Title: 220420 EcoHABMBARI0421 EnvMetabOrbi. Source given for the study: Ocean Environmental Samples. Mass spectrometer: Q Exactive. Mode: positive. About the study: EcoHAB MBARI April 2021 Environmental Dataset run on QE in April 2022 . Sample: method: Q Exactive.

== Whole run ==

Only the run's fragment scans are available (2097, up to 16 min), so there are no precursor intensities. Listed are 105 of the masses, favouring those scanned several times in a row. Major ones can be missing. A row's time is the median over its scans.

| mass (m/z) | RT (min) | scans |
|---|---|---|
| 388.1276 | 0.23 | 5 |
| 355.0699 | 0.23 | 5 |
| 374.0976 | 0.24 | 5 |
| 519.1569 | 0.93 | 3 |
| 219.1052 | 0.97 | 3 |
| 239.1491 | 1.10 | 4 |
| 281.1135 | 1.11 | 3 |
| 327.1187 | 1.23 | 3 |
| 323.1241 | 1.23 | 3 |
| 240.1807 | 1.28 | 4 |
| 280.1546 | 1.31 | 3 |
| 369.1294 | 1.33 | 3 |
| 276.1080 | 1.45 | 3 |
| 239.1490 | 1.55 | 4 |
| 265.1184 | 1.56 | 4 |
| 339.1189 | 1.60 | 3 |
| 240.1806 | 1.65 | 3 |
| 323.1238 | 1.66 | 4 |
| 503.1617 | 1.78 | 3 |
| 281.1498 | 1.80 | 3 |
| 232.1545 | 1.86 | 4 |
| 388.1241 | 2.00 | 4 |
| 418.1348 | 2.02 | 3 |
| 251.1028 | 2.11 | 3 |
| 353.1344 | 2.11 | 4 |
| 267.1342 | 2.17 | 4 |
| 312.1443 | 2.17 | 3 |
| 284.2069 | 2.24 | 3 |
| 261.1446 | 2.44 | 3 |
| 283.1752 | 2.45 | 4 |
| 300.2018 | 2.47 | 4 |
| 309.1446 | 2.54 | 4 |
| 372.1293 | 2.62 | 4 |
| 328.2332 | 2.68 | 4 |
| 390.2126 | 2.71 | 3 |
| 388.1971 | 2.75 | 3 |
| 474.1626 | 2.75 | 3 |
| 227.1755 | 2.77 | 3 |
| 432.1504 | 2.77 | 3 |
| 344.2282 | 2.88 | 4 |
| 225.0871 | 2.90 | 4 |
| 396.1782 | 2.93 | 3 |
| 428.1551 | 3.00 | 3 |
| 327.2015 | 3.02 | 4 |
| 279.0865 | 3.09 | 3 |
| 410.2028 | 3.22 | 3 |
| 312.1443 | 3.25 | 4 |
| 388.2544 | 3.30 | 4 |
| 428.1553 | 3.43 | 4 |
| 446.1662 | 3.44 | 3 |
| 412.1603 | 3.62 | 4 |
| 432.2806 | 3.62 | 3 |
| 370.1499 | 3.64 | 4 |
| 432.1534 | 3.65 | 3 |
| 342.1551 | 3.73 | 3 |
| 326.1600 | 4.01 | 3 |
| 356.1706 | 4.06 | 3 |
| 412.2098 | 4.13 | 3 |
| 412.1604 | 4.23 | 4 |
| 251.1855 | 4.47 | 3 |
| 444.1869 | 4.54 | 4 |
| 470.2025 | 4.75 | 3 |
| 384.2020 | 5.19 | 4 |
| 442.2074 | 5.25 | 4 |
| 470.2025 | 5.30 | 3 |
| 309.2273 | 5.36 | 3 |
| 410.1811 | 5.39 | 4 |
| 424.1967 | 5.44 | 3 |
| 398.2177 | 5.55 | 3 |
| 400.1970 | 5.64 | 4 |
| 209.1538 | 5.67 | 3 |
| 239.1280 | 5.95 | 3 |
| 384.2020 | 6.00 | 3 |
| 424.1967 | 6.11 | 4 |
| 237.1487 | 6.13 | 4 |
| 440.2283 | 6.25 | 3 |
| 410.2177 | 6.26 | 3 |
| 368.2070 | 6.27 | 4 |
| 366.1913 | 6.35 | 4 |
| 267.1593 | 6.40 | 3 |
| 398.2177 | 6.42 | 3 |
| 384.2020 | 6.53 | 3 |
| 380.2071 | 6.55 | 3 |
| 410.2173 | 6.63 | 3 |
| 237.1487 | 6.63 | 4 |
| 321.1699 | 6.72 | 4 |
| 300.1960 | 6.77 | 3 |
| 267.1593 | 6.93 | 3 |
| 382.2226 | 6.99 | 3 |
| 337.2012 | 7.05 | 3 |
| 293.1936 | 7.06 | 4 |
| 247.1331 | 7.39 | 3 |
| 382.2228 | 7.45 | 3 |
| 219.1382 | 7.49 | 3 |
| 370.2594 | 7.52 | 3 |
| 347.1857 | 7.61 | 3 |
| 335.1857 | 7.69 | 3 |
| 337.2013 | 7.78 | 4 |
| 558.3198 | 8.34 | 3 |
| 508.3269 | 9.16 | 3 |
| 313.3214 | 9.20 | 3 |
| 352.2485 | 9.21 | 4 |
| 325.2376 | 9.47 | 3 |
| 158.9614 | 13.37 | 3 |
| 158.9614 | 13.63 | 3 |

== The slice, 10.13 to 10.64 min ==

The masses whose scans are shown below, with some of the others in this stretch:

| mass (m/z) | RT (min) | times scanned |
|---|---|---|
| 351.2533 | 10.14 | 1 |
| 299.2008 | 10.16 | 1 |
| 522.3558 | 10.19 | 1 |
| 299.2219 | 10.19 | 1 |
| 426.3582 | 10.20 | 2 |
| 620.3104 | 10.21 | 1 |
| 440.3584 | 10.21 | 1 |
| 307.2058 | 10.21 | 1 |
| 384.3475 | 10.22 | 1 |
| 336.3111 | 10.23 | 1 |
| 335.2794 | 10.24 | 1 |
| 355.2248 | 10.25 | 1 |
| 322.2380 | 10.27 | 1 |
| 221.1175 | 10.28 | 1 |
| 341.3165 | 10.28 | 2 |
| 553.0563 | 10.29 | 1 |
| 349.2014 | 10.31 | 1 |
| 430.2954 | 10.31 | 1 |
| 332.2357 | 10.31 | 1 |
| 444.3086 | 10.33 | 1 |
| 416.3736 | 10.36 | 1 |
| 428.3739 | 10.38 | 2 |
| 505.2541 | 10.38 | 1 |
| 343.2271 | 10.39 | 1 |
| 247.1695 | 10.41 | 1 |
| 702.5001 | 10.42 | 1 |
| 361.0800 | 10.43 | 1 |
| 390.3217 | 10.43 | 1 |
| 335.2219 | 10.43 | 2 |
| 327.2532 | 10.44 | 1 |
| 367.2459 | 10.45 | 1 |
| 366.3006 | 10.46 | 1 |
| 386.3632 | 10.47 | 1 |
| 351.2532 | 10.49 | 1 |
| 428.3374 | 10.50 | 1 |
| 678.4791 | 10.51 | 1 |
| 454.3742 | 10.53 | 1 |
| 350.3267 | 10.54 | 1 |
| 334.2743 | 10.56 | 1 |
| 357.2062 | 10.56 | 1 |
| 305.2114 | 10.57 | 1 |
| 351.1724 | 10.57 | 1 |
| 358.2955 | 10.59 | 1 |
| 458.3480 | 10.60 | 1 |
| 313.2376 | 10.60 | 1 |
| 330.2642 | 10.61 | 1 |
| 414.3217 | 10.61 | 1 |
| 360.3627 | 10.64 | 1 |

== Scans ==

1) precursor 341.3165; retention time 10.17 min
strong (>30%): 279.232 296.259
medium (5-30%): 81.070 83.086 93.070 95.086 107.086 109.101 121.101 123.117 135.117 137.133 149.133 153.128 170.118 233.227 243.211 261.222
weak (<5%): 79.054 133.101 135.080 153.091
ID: Likely formula C20H40N2O2 ([M+H]+, ion C20H41N2O2+). This scan alone may not settle the call.
Peak assignments: 296.259 = C18H34NO2+ (loss of C2H7N); 233.227 = C17H29+; 170.118 = C9H16NO2+; 153.128 = C10H17O+; 153.091 = C9H13O2+; 149.133 = C11H17+; 137.133 = C10H17+; 135.117 = C10H15+; 135.080 = C9H11O+; 133.101 = C10H13+; 123.117 = C9H15+; 121.101 = C9H13+; 109.101 = C8H13+; 107.086 = C8H11+; 95.086 = C7H11+; 93.070 = C7H9+; 83.086 = C6H11+; 81.070 = C6H9+; 79.054 = C6H7+

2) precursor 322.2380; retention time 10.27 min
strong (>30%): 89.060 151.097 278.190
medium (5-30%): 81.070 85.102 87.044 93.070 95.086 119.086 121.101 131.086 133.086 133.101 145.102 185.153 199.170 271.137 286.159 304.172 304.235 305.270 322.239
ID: Likely formula C19H28O3 ([M+NH4]+, ion C19H32NO3+).

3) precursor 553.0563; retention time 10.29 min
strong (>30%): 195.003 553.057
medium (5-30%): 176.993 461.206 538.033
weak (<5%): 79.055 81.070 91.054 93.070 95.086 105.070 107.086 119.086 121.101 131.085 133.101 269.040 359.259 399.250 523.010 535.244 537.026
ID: By mass alone: 133.101 C10H13+, 131.085 C10H11+, 119.086 C9H11+, 107.086 C8H11+, 105.070 C8H9+, 95.086 C7H11+, 93.070 C7H9+, 91.054 C7H7+, 81.070 C6H9+, 79.055 C6H7+. Candidate ion formulas, none certain: C17H23NaO17P+, score 0.11. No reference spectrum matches.

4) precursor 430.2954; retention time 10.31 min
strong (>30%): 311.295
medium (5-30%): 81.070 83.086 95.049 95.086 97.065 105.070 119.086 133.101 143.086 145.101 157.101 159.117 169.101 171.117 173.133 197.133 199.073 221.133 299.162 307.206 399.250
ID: Best ion formula, uncertain: C26H40NO4+.

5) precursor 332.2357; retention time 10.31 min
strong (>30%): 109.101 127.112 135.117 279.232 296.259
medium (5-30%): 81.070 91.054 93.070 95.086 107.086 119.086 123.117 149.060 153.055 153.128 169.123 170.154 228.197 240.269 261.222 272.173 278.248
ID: Mass differences fit HCl to 296.259. By mass alone: 170.154 C10H20NO+, 169.123 C10H17O2+, 153.128 C10H17O+, 135.117 C10H15+, 127.112 C8H15O+, 123.117 C9H15+, 119.086 C9H11+, 109.101 C8H13+, 107.086 C8H11+, 95.086 C7H11+, 93.070 C7H9+, 91.054 C7H7+, 81.070 C6H9+. No confident formula. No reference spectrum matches.

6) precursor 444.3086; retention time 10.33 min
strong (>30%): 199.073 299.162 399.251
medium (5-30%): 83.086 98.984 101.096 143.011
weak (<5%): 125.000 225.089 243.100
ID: Likely formula C20H43O7P ([M+NH4]+, ion C20H47NO7P+).
Peak assignments: 399.251 = C18H40O7P+ (loss of C2H7N); 299.162 = C12H28O6P+; 199.073 = C6H16O5P+; 143.011 = C2H8O5P+; 101.096 = C6H13O+; 98.984 = H4O4P+; 83.086 = C6H11+
Structure candidates for C20H43O7P [M+NH4]+, most likely first: 0.10 CCCCCCOCCOP(=O)(OCCOCCCC)OCCOCCCC (in silico); 0.90 something else

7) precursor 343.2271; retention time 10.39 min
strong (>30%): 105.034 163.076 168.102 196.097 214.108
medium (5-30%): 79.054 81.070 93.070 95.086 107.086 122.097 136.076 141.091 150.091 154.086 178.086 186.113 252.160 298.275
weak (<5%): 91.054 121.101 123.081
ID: Best ion formula, uncertain: C22H31O3+. This ion alone may not settle the call.
Peak assignments: 163.076 = C10H11O2+; 141.091 = C8H13O2+; 123.081 = C8H11O+; 107.086 = C8H11+; 105.034 = C7H5O+; 95.086 = C7H11+; 93.070 = C7H9+; 91.054 = C7H7+; 81.070 = C6H9+; 79.054 = C6H7+

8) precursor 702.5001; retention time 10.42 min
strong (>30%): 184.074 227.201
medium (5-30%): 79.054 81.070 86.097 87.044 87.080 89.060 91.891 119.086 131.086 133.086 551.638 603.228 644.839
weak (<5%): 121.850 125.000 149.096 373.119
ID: By mass alone: 133.086 C6H13O3+, 131.086 C10H11+, 119.086 C9H11+, 89.060 C4H9O2+, 87.080 C5H11O+, 87.044 C4H7O2+, 86.097 C5H12N+, 81.070 C6H9+, 79.054 C6H7+. No confident formula. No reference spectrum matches.

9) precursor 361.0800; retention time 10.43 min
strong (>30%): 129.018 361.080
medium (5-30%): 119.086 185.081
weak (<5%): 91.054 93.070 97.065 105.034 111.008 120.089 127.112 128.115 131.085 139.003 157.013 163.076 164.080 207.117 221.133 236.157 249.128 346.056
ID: Candidate ion formulas, none certain: C13H18N2O8P+, score 0.84; C18H14N2NaO5+, score 0.09. The first would be C13H17N2O8P as [M+H]+. Assuming C13H18N2O8P+: fragment formulas: 185.081 C9H13O4+, 157.013 C6H5O5+, 129.018 C5H5O4+, 127.112 C8H15O+, 119.086 C9H11+, 111.008 C5H3O3+. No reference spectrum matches.

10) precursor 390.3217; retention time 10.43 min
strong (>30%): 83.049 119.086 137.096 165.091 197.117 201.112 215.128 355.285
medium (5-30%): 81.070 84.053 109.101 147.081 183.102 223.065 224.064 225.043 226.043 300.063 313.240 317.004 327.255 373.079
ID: Likely formula C21H40O5 ([M+NH4]+, ion C21H44NO5+).
Peak assignments: 355.285 = C21H39O4+ (loss of H2O + NH3); 201.112 = C10H17O4+; 197.117 = C11H17O3+; 183.102 = C10H15O3+; 165.091 = C10H13O2+; 147.081 = C10H11O+; 137.096 = C9H13O+; 119.086 = C9H11+; 109.101 = C8H13+; 83.049 = C5H7O+; 81.070 = C6H9+

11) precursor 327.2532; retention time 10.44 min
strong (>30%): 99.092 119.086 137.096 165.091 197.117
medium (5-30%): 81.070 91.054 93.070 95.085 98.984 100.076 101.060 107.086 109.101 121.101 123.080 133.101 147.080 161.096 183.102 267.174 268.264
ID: Likely formula C19H34O4 ([M+H]+, ion C19H35O4+).
Peak assignments: 197.117 = C11H17O3+; 183.102 = C10H15O3+; 165.091 = C10H13O2+; 161.096 = C11H13O+; 147.080 = C10H11O+; 137.096 = C9H13O+; 133.101 = C10H13+; 123.080 = C8H11O+; 121.101 = C9H13+; 119.086 = C9H11+; 109.101 = C8H13+; 107.086 = C8H11+; 101.060 = C5H9O2+; 95.085 = C7H11+; 93.070 = C7H9+; 91.054 = C7H7+; 81.070 = C6H9+

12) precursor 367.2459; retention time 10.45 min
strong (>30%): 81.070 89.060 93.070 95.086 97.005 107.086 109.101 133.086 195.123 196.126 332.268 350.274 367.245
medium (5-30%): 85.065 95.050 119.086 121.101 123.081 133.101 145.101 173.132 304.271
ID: Likely formula C19H36O5 ([M+Na]+, ion C19H36NaO5+). This ion alone may not settle the call.
Peak assignments: 367.245 = precursor; 195.123 = C8H19O5+; 173.132 = C13H17+; 145.101 = C11H13+; 133.101 = C10H13+; 123.081 = C8H11O+; 121.101 = C9H13+; 119.086 = C9H11+; 109.101 = C8H13+; 107.086 = C8H11+; 95.086 = C7H11+; 95.050 = C6H7O+; 93.070 = C7H9+; 85.065 = C5H9O+; 81.070 = C6H9+

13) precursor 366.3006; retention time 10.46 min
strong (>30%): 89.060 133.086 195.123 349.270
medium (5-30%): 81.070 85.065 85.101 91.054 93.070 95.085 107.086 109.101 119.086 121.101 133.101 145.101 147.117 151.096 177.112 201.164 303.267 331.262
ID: Composition C22H40NO3+; not identified further.
Peak assignments: 201.164 = C15H21+; 147.117 = C11H15+; 145.101 = C11H13+; 133.101 = C10H13+; 121.101 = C9H13+; 119.086 = C9H11+; 109.101 = C8H13+; 107.086 = C8H11+; 95.085 = C7H11+; 93.070 = C7H9+; 91.054 = C7H7+; 85.101 = C6H13+; 85.065 = C5H9O+; 81.070 = C6H9+

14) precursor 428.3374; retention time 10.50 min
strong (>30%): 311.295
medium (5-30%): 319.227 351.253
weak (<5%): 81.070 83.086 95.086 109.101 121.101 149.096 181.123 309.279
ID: Best ion formula, uncertain: C24H46NO5+.
Peak assignments: 351.253 = C21H35O4+; 311.295 = C20H39O2+

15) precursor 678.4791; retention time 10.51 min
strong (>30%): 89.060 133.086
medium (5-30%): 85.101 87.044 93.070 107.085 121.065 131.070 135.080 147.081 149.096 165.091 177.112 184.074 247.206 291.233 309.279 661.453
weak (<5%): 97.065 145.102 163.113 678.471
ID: Tentatively CCCCCCCCCc1ccc(OCCOCCOCCOCCOCCOCCOCCOCCOCCOCCO)cc1 or a related isomer (C35H64O11, [M+NH4]+).
Peak assignments: 661.453 = C35H65O11+ (loss of NH3); 309.279 = C20H37O2+; 291.233 = C19H31O2+; 247.206 = C17H27O+; 177.112 = C8H17O4+; 165.091 = C10H13O2+; 163.113 = C11H15O+; 149.096 = C10H13O+; 147.081 = C10H11O+; 145.102 = C11H13+; 135.080 = C9H11O+; 133.086 = C6H13O3+; 131.070 = C6H11O3+; 121.065 = C8H9O+; 107.085 = C8H11+; 97.065 = C6H9O+; 93.070 = C7H9+; 89.060 = C4H9O2+; 87.044 = C4H7O2+; 85.101 = C6H13+
Structure candidates for C35H64O11 [M+NH4]+, most likely first: 0.17 CCCCCCCCCc1ccc(OCCOCCOCCOCCOCCOCCOCCOCCOCCOCCO)cc1; 0.14 CCCCCCC(C)(C)c1ccc(OCCOCCOCCOCCOCCOCCOCCOCCOCCOCCO)cc1; 0.06 CC(C)CC(C)CC(C)c1ccc(OCCOCCOCCOCCOCCOCCOCCOCCOCCOCCO)cc1; 0.63 something else

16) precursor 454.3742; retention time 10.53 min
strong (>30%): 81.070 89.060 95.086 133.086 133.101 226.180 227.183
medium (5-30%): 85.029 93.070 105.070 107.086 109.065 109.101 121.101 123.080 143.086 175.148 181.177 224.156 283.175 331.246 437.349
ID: Composition C23H52NO7+; not identified further. Class: Organooxygen compounds. This scan alone may not settle the call.
Peak assignments: 283.175 = C12H27O7+; 226.180 = C13H24NO2+; 175.148 = C13H19+; 143.086 = C11H11+; 133.101 = C10H13+; 133.086 = C6H13O3+; 123.080 = C8H11O+; 121.101 = C9H13+; 109.101 = C8H13+; 109.065 = C7H9O+; 107.086 = C8H11+; 105.070 = C8H9+; 95.086 = C7H11+; 93.070 = C7H9+; 89.060 = C4H9O2+; 85.029 = C4H5O2+; 81.070 = C6H9+

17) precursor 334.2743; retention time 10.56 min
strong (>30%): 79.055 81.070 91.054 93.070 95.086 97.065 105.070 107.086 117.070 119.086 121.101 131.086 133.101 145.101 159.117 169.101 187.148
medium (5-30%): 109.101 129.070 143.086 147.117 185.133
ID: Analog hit: 7-ethenyl-1,4a,7-trimethyl-3,4,4b,5,6,9,10,10a-octahydro-2H-phenanthrene-1-carboxylic acid | C=CC1(C)C=C2CCC3C(C)(C(=O)O)CCCC3(C)C2CC1 | [M+NH4]+ | delta +14.0157 | +CH2. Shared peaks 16, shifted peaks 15. Likely C21H32O2, observed as [M+NH4]+. The scaffold is a hypothesis.
Peak assignments: 187.148 = C14H19+; 169.101 = C13H13+; 159.117 = C12H15+; 147.117 = C11H15+; 145.101 = C11H13+; 143.086 = C11H11+; 133.101 = C10H13+; 131.086 = C10H11+; 129.070 = C10H9+; 121.101 = C9H13+; 119.086 = C9H11+; 117.070 = C9H9+; 109.101 = C8H13+; 107.086 = C8H11+; 105.070 = C8H9+; 97.065 = C6H9O+; 95.086 = C7H11+; 93.070 = C7H9+; 91.054 = C7H7+; 81.070 = C6H9+; 79.055 = C6H7+

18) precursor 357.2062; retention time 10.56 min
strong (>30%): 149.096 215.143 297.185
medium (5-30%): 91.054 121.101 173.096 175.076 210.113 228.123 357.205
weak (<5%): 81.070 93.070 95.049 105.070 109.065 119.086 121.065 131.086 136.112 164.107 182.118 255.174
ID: Composition C22H29O4+; not identified further.
Peak assignments: 357.205 = precursor; 297.185 = C20H25O2+ (loss of C2H4O2); 215.143 = C15H19O+; 175.076 = C11H11O2+; 173.096 = C12H13O+; 149.096 = C10H13O+; 121.101 = C9H13+; 95.049 = C6H7O+; 91.054 = C7H7+

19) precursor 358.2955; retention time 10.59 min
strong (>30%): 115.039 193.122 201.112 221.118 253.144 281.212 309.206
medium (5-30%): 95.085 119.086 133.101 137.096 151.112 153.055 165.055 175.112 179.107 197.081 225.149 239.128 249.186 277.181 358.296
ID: By mass alone: 153.055 C8H9O3+, 151.112 C10H15O+, 137.096 C9H13O+, 133.101 C10H13+, 119.086 C9H11+, 115.039 C5H7O3+, 95.085 C7H11+. No confident formula. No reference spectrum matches.

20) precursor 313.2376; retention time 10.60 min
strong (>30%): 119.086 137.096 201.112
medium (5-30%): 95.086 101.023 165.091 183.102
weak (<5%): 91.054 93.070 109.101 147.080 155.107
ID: Likely formula C18H32O4 ([M+H]+, ion C18H33O4+).
Peak assignments: 201.112 = C10H17O4+; 183.102 = C10H15O3+; 165.091 = C10H13O2+; 155.107 = C9H15O2+; 147.080 = C10H11O+; 137.096 = C9H13O+; 119.086 = C9H11+; 109.101 = C8H13+; 101.023 = C4H5O3+; 95.086 = C7H11+; 91.054 = C7H7+

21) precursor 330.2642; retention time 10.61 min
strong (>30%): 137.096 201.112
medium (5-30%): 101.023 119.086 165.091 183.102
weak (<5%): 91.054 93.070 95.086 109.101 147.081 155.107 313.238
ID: Elutes with scan 20, and together they fit one molecule, C18H32O4, as [M+H]+ there and [M+NH4]+ here. The ion is then C18H36NO4+.
Peak assignments: 201.112 = C10H17O4+; 165.091 = C10H13O2+; 137.096 = C9H13O+; 119.086 = C9H11+; 101.023 = C4H5O3+

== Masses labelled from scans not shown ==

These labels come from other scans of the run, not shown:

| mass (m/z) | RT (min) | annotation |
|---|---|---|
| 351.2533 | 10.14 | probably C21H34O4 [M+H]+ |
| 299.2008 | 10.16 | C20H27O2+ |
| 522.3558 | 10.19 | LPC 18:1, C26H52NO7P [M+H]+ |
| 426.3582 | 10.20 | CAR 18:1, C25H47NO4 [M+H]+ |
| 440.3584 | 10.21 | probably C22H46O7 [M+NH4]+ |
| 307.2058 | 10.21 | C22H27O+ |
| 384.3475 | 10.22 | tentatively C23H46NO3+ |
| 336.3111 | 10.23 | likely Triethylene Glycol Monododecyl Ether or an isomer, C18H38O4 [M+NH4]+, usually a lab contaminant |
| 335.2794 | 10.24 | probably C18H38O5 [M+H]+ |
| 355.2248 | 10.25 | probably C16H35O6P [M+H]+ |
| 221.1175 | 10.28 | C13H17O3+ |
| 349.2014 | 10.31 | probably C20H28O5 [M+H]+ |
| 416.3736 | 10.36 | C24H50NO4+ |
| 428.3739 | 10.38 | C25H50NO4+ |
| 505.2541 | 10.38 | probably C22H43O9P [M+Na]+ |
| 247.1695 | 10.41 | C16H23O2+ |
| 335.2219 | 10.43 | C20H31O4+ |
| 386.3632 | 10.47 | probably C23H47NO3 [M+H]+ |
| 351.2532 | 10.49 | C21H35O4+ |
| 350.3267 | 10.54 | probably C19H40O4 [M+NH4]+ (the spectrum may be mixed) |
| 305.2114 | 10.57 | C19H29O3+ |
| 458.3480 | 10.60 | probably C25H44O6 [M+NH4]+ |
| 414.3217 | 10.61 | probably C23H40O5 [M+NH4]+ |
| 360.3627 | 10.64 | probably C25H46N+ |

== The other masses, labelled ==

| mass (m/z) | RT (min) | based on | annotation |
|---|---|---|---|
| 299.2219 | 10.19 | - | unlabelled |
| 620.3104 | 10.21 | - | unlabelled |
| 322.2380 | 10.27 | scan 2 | probably C19H28O3 [M+NH4]+ |
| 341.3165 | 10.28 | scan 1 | probably C20H40N2O2 [M+H]+ |
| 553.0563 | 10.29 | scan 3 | unlabelled |
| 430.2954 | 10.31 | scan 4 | tentatively C26H40NO4+ |
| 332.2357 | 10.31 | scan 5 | unlabelled |
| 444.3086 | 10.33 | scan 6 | probably C20H43O7P [M+NH4]+ |
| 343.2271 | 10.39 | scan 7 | tentatively C22H31O3+ |
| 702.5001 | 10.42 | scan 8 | unlabelled |
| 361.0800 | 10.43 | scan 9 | unlabelled |
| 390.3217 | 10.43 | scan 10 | probably C21H40O5 [M+NH4]+ |
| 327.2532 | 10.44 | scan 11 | probably C19H34O4 [M+H]+ |
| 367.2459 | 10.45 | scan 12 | probably C19H36O5 [M+Na]+ |
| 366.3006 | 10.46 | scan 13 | C22H40NO3+ |
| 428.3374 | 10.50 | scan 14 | tentatively C24H46NO5+ |
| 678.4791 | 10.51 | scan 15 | tentatively CCCCCCCCCc1ccc(OCCOCCOCCOCCOCCOCCOCCOCCOCCOCCO)cc1 or an isomer, C35H64O11 [M+NH4]+, usually a lab contaminant |
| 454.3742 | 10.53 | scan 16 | probably C23H52NO7+ |
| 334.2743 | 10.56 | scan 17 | probably C21H32O2 [M+NH4]+ |
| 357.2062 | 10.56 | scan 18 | C22H29O4+ |
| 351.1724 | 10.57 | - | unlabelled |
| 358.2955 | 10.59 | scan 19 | unlabelled |
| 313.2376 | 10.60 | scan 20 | probably C18H32O4 [M+H]+ |
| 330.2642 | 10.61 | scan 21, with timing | probably [M+NH4]+ of the molecule that gives 313.2376 (C18H32O4) |

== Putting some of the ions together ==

- At 10.60 min, 2 masses probably come from one molecule, C18H32O4: 313.2376 [M+H]+ and 330.2642 [M+NH4]+.